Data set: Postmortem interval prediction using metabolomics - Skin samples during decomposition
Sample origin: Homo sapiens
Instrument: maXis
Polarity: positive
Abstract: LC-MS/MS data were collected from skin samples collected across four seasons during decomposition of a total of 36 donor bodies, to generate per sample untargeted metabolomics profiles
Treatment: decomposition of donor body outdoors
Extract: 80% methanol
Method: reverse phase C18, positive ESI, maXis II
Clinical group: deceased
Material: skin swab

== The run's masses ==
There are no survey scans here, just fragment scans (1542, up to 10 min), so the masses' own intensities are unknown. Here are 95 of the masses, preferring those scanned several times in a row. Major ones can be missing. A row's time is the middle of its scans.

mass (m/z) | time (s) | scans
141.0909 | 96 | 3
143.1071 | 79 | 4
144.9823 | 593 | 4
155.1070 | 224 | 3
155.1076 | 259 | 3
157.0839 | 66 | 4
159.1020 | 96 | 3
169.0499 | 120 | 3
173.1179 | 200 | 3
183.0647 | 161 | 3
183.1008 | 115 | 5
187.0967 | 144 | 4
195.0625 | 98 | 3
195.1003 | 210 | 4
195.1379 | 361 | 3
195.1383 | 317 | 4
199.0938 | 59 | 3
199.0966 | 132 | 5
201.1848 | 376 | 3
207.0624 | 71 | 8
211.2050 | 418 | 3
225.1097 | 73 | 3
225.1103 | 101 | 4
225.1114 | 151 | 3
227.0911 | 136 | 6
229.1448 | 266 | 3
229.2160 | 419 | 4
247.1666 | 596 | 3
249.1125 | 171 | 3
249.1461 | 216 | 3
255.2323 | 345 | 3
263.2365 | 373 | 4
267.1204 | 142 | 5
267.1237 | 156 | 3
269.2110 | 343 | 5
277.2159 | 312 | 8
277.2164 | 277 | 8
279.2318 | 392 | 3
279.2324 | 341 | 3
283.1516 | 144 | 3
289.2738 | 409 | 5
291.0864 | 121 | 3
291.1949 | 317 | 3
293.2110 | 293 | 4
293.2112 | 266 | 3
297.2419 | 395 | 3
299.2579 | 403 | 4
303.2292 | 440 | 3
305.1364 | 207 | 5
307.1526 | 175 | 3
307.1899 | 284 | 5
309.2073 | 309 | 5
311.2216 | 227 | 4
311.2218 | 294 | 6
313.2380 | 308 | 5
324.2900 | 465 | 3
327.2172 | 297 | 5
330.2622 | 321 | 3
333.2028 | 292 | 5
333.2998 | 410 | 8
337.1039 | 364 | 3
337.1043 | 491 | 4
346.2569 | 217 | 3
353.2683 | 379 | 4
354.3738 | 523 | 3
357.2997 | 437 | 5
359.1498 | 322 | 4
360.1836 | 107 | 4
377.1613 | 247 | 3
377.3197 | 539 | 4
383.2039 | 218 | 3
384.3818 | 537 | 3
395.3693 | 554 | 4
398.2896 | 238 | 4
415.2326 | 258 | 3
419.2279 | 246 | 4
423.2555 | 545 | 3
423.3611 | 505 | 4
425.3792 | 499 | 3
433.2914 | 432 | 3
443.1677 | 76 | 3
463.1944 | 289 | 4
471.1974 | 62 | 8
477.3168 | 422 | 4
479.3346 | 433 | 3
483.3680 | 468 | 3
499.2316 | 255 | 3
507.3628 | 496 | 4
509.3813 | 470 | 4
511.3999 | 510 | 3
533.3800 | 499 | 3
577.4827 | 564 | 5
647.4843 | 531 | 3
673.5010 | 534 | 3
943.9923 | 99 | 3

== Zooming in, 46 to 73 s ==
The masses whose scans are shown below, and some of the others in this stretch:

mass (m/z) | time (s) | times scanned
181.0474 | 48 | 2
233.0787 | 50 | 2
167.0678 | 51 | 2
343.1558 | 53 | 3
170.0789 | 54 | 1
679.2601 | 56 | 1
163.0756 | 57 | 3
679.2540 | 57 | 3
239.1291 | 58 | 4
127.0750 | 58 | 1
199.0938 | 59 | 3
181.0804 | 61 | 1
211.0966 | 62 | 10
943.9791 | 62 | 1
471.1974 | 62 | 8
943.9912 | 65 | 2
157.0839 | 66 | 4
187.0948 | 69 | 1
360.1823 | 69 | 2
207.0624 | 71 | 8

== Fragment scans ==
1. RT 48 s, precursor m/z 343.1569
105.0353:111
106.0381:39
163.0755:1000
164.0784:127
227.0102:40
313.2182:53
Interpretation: Likely Di(propylene glycol) dibenzoate, CC(COCC(C)OC(=O)c1ccccc1)OC(=O)c1ccccc1 or a close isomer (C20H22O5, [M+H]+). This scan alone may not settle the call.
Assigned peaks:
105.0353 = C7H5O+
163.0755 = C10H11O2+
Ranked candidates for C20H22O5 [M+H]+:
Di(propylene glycol) dibenzoate, CC(COCC(C)OC(=O)c1ccccc1)OC(=O)c1ccccc1 0.35
2-(2-benzoyloxypropoxy)propyl benzoate, CC(COC(=O)c1ccccc1)OCC(C)OC(=O)c1ccccc1 0.08
3-(3-benzoyloxypropoxy)propyl benzoate, O=C(OCCCOCCCOC(=O)c1ccccc1)c1ccccc1 0.07
2-(1-benzoyloxypropan-2-yloxy)propyl benzoate, CC(COC(=O)c1ccccc1)OC(C)COC(=O)c1ccccc1 0.06
none of these 0.44

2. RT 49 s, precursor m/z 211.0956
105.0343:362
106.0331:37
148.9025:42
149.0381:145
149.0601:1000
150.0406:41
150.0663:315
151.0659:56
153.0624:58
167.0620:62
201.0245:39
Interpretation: [M+H]+ of C11H14O4, probably 2-(2-Hydroxyethoxy)ethyl benzoate, O=C(OCCOCCO)c1ccccc1.
Assigned peaks:
105.0343 = C7H5O+ benzoyl
149.0601 = C9H9O2+ (*CCOC(=O)c1ccccc1)
Ranked candidates for C11H14O4 [M+H]+:
2-(2-Hydroxyethoxy)ethyl benzoate, O=C(OCCOCCO)c1ccccc1 0.74
none of these 0.26

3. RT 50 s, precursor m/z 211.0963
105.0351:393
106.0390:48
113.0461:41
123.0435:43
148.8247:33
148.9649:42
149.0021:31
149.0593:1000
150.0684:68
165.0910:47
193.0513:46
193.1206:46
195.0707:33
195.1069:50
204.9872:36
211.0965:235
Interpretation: [M+H]+ of C11H14O4, probably 2-(2-Hydroxyethoxy)ethyl benzoate, O=C(OCCOCCO)c1ccccc1. Class: Benzene and substituted derivatives.
Assigned peaks:
105.0351 = C7H5O+ benzoyl
123.0435 = C7H7O2+ (*OC(=O)c1ccccc1)
149.0593 = C9H9O2+ (*CCOC(=O)c1ccccc1)
165.0910 = C10H13O2+
211.0965 = precursor
Ranked candidates for C11H14O4 [M+H]+:
2-(2-Hydroxyethoxy)ethyl benzoate, O=C(OCCOCCO)c1ccccc1 0.73
none of these 0.27

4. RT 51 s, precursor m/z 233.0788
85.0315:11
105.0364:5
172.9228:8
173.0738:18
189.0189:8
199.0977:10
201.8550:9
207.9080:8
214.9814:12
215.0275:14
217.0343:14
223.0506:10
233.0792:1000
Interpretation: Composition C11H14NaO4+; not identified further. This ion alone may not settle the call.

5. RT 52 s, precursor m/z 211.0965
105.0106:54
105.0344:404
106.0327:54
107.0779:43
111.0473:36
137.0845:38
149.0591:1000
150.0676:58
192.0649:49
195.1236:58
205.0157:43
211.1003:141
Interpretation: [M+H]+ of C11H14O4, probably 2-(2-Hydroxyethoxy)ethyl benzoate, O=C(OCCOCCO)c1ccccc1. This scan alone may not settle the call.
Assigned peaks:
105.0344 = C7H5O+ benzoyl
149.0591 = C9H9O2+ (*CCOC(=O)c1ccccc1)
Ranked candidates for C11H14O4 [M+H]+:
2-(2-Hydroxyethoxy)ethyl benzoate, O=C(OCCOCCO)c1ccccc1 0.77
none of these 0.23

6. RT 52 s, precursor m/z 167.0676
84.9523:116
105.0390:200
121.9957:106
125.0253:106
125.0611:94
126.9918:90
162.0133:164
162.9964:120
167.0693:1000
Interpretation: Ion formula probably C5H7N6O+. This scan alone may not settle the call.

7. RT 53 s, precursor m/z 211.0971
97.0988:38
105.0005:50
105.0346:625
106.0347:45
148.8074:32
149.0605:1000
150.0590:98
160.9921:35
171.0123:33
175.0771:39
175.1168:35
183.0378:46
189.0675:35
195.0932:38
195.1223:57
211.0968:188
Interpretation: [M+H]+ of C11H14O4, probably 2-(2-Hydroxyethoxy)ethyl benzoate, O=C(OCCOCCO)c1ccccc1. This scan alone may not settle the call.
Assigned peaks:
105.0346 = C7H5O+ benzoyl
149.0605 = C9H9O2+ (*CCOC(=O)c1ccccc1)
211.0968 = precursor
Ranked candidates for C11H14O4 [M+H]+:
2-(2-Hydroxyethoxy)ethyl benzoate, O=C(OCCOCCO)c1ccccc1 0.77
none of these 0.23

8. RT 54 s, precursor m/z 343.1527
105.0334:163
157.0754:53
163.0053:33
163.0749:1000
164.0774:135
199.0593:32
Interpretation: [M+H]+ of C20H22O5, probably Di(propylene glycol) dibenzoate, CC(COCC(C)OC(=O)c1ccccc1)OC(=O)c1ccccc1. This scan alone may not settle the call.
Assigned peaks:
105.0334 = C7H5O+ benzoyl
163.0749 = C10H11O2+ (*CC(C)OC(=O)c1ccccc1)
Ranked candidates for C20H22O5 [M+H]+:
Di(propylene glycol) dibenzoate, CC(COCC(C)OC(=O)c1ccccc1)OC(=O)c1ccccc1 0.79
2-(2-benzoyloxypropoxy)propyl benzoate, CC(COC(=O)c1ccccc1)OCC(C)OC(=O)c1ccccc1 0.04
none of these 0.17

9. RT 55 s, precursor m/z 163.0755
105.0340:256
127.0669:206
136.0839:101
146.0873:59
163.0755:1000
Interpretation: Ion formula probably C10H11O2+.

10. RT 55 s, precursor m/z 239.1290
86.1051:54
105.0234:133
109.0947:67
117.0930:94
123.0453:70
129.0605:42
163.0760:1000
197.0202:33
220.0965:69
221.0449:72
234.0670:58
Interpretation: Ion C13H19O4+, likely [M+H]+ of C13H18O4; structure open. Class: Benzene and substituted derivatives. This scan alone may not settle the call.
Assigned peaks:
123.0453 = C7H7O2+
163.0760 = C10H11O2+

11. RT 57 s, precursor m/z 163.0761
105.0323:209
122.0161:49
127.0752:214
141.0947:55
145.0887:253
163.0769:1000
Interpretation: Composition C10H11O2+; not identified further. This scan alone may not settle the call.

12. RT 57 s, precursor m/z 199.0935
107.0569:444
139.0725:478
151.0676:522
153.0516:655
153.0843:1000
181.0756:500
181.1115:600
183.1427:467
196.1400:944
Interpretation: Ion formula probably C10H15O4+. This scan alone may not settle the call.

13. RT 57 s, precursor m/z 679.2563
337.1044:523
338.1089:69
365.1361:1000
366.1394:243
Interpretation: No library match. Candidate ion formulas, none certain: C33H43O15+ 0.36.

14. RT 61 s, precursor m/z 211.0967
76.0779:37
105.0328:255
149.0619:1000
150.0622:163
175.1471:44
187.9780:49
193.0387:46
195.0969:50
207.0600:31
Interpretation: Composition C11H15O4+; not identified further. This scan alone may not settle the call. Much of the strong signal is not assigned to this ion.

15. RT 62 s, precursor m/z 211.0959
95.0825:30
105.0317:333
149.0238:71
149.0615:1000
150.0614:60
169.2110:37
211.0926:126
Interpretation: [M+H]+ of C11H14O4, probably 2-(2-Hydroxyethoxy)ethyl benzoate, O=C(OCCOCCO)c1ccccc1. Class: Benzene and substituted derivatives. This scan alone may not settle the call.
Assigned peaks:
149.0238 = C8H5O3+
149.0615 = C9H9O2+ (*CCOC(=O)c1ccccc1)
Ranked candidates for C11H14O4 [M+H]+:
2-(2-Hydroxyethoxy)ethyl benzoate, O=C(OCCOCCO)c1ccccc1 0.74
none of these 0.26

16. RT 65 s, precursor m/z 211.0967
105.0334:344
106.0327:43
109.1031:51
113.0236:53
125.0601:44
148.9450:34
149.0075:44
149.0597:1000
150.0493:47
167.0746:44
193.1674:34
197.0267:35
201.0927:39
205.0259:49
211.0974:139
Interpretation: [M+H]+ of C11H14O4, probably 2-(2-Hydroxyethoxy)ethyl benzoate, O=C(OCCOCCO)c1ccccc1. This scan alone may not settle the call.
Assigned peaks:
105.0334 = C7H5O+ benzoyl
113.0236 = C5H5O3+
125.0601 = C7H9O2+
149.0597 = C9H9O2+ (*CCOC(=O)c1ccccc1)
211.0974 = precursor
Ranked candidates for C11H14O4 [M+H]+:
2-(2-Hydroxyethoxy)ethyl benzoate, O=C(OCCOCCO)c1ccccc1 0.76
none of these 0.24

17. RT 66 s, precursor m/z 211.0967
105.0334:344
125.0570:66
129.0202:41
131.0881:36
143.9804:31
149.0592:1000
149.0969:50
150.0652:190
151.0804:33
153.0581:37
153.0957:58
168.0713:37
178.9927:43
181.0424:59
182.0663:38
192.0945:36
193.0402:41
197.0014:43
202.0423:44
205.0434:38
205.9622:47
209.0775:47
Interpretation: [M+H]+ of C11H14O4, probably 2-(2-Hydroxyethoxy)ethyl benzoate, O=C(OCCOCCO)c1ccccc1. This scan alone may not settle the call.
Assigned peaks:
105.0334 = C7H5O+ benzoyl
149.0592 = C9H9O2+ (*CCOC(=O)c1ccccc1)
149.0969 = C10H13O+
Ranked candidates for C11H14O4 [M+H]+:
2-(2-Hydroxyethoxy)ethyl benzoate, O=C(OCCOCCO)c1ccccc1 0.76
none of these 0.24

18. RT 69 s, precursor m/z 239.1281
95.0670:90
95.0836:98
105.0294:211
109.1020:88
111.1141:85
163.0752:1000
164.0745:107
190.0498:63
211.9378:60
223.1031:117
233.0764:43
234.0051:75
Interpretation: Ion C13H19O4+, likely [M+H]+ of C13H18O4; structure open. Class: Benzene and substituted derivatives. This scan alone may not settle the call.
Assigned peaks:
109.1020 = C8H13+
163.0752 = C10H11O2+

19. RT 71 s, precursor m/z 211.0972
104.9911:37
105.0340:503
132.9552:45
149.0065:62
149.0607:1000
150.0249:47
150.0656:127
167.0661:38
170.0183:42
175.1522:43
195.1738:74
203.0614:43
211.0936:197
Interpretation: [M+H]+ of C11H14O4, probably 2-(2-Hydroxyethoxy)ethyl benzoate, O=C(OCCOCCO)c1ccccc1. This scan alone may not settle the call.
Assigned peaks:
105.0340 = C7H5O+ benzoyl
149.0607 = C9H9O2+ (*CCOC(=O)c1ccccc1)
Ranked candidates for C11H14O4 [M+H]+:
2-(2-Hydroxyethoxy)ethyl benzoate, O=C(OCCOCCO)c1ccccc1 0.76
none of these 0.24

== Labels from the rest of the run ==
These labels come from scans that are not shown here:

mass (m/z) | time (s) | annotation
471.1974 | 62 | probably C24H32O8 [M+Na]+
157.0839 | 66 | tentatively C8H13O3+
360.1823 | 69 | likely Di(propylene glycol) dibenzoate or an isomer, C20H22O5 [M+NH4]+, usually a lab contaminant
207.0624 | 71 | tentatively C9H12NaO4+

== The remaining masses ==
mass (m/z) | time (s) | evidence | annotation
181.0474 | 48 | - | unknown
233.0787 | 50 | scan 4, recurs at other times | probably C11H14NaO4+ (perhaps background, or a peak's tail)
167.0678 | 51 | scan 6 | tentatively C5H7N6O+
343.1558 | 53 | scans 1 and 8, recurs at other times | likely Di(propylene glycol) dibenzoate or an isomer, C20H22O5 [M+H]+, usually a lab contaminant (perhaps background, or a peak's tail)
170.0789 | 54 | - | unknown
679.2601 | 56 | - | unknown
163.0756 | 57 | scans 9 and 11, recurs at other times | tentatively C10H11O2+ (perhaps background, or a peak's tail)
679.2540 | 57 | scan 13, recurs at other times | unknown (perhaps background, or a peak's tail)
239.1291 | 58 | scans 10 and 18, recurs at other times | probably C13H18O4 [M+H]+ (perhaps background, or a peak's tail)
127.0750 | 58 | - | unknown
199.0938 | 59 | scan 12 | tentatively C10H15O4+
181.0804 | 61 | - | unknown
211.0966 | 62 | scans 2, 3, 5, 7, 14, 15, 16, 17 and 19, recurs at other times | likely 2-(2-Hydroxyethoxy)ethyl benzoate, C11H14O4 [M+H]+, usually a lab contaminant (perhaps background, or a peak's tail)
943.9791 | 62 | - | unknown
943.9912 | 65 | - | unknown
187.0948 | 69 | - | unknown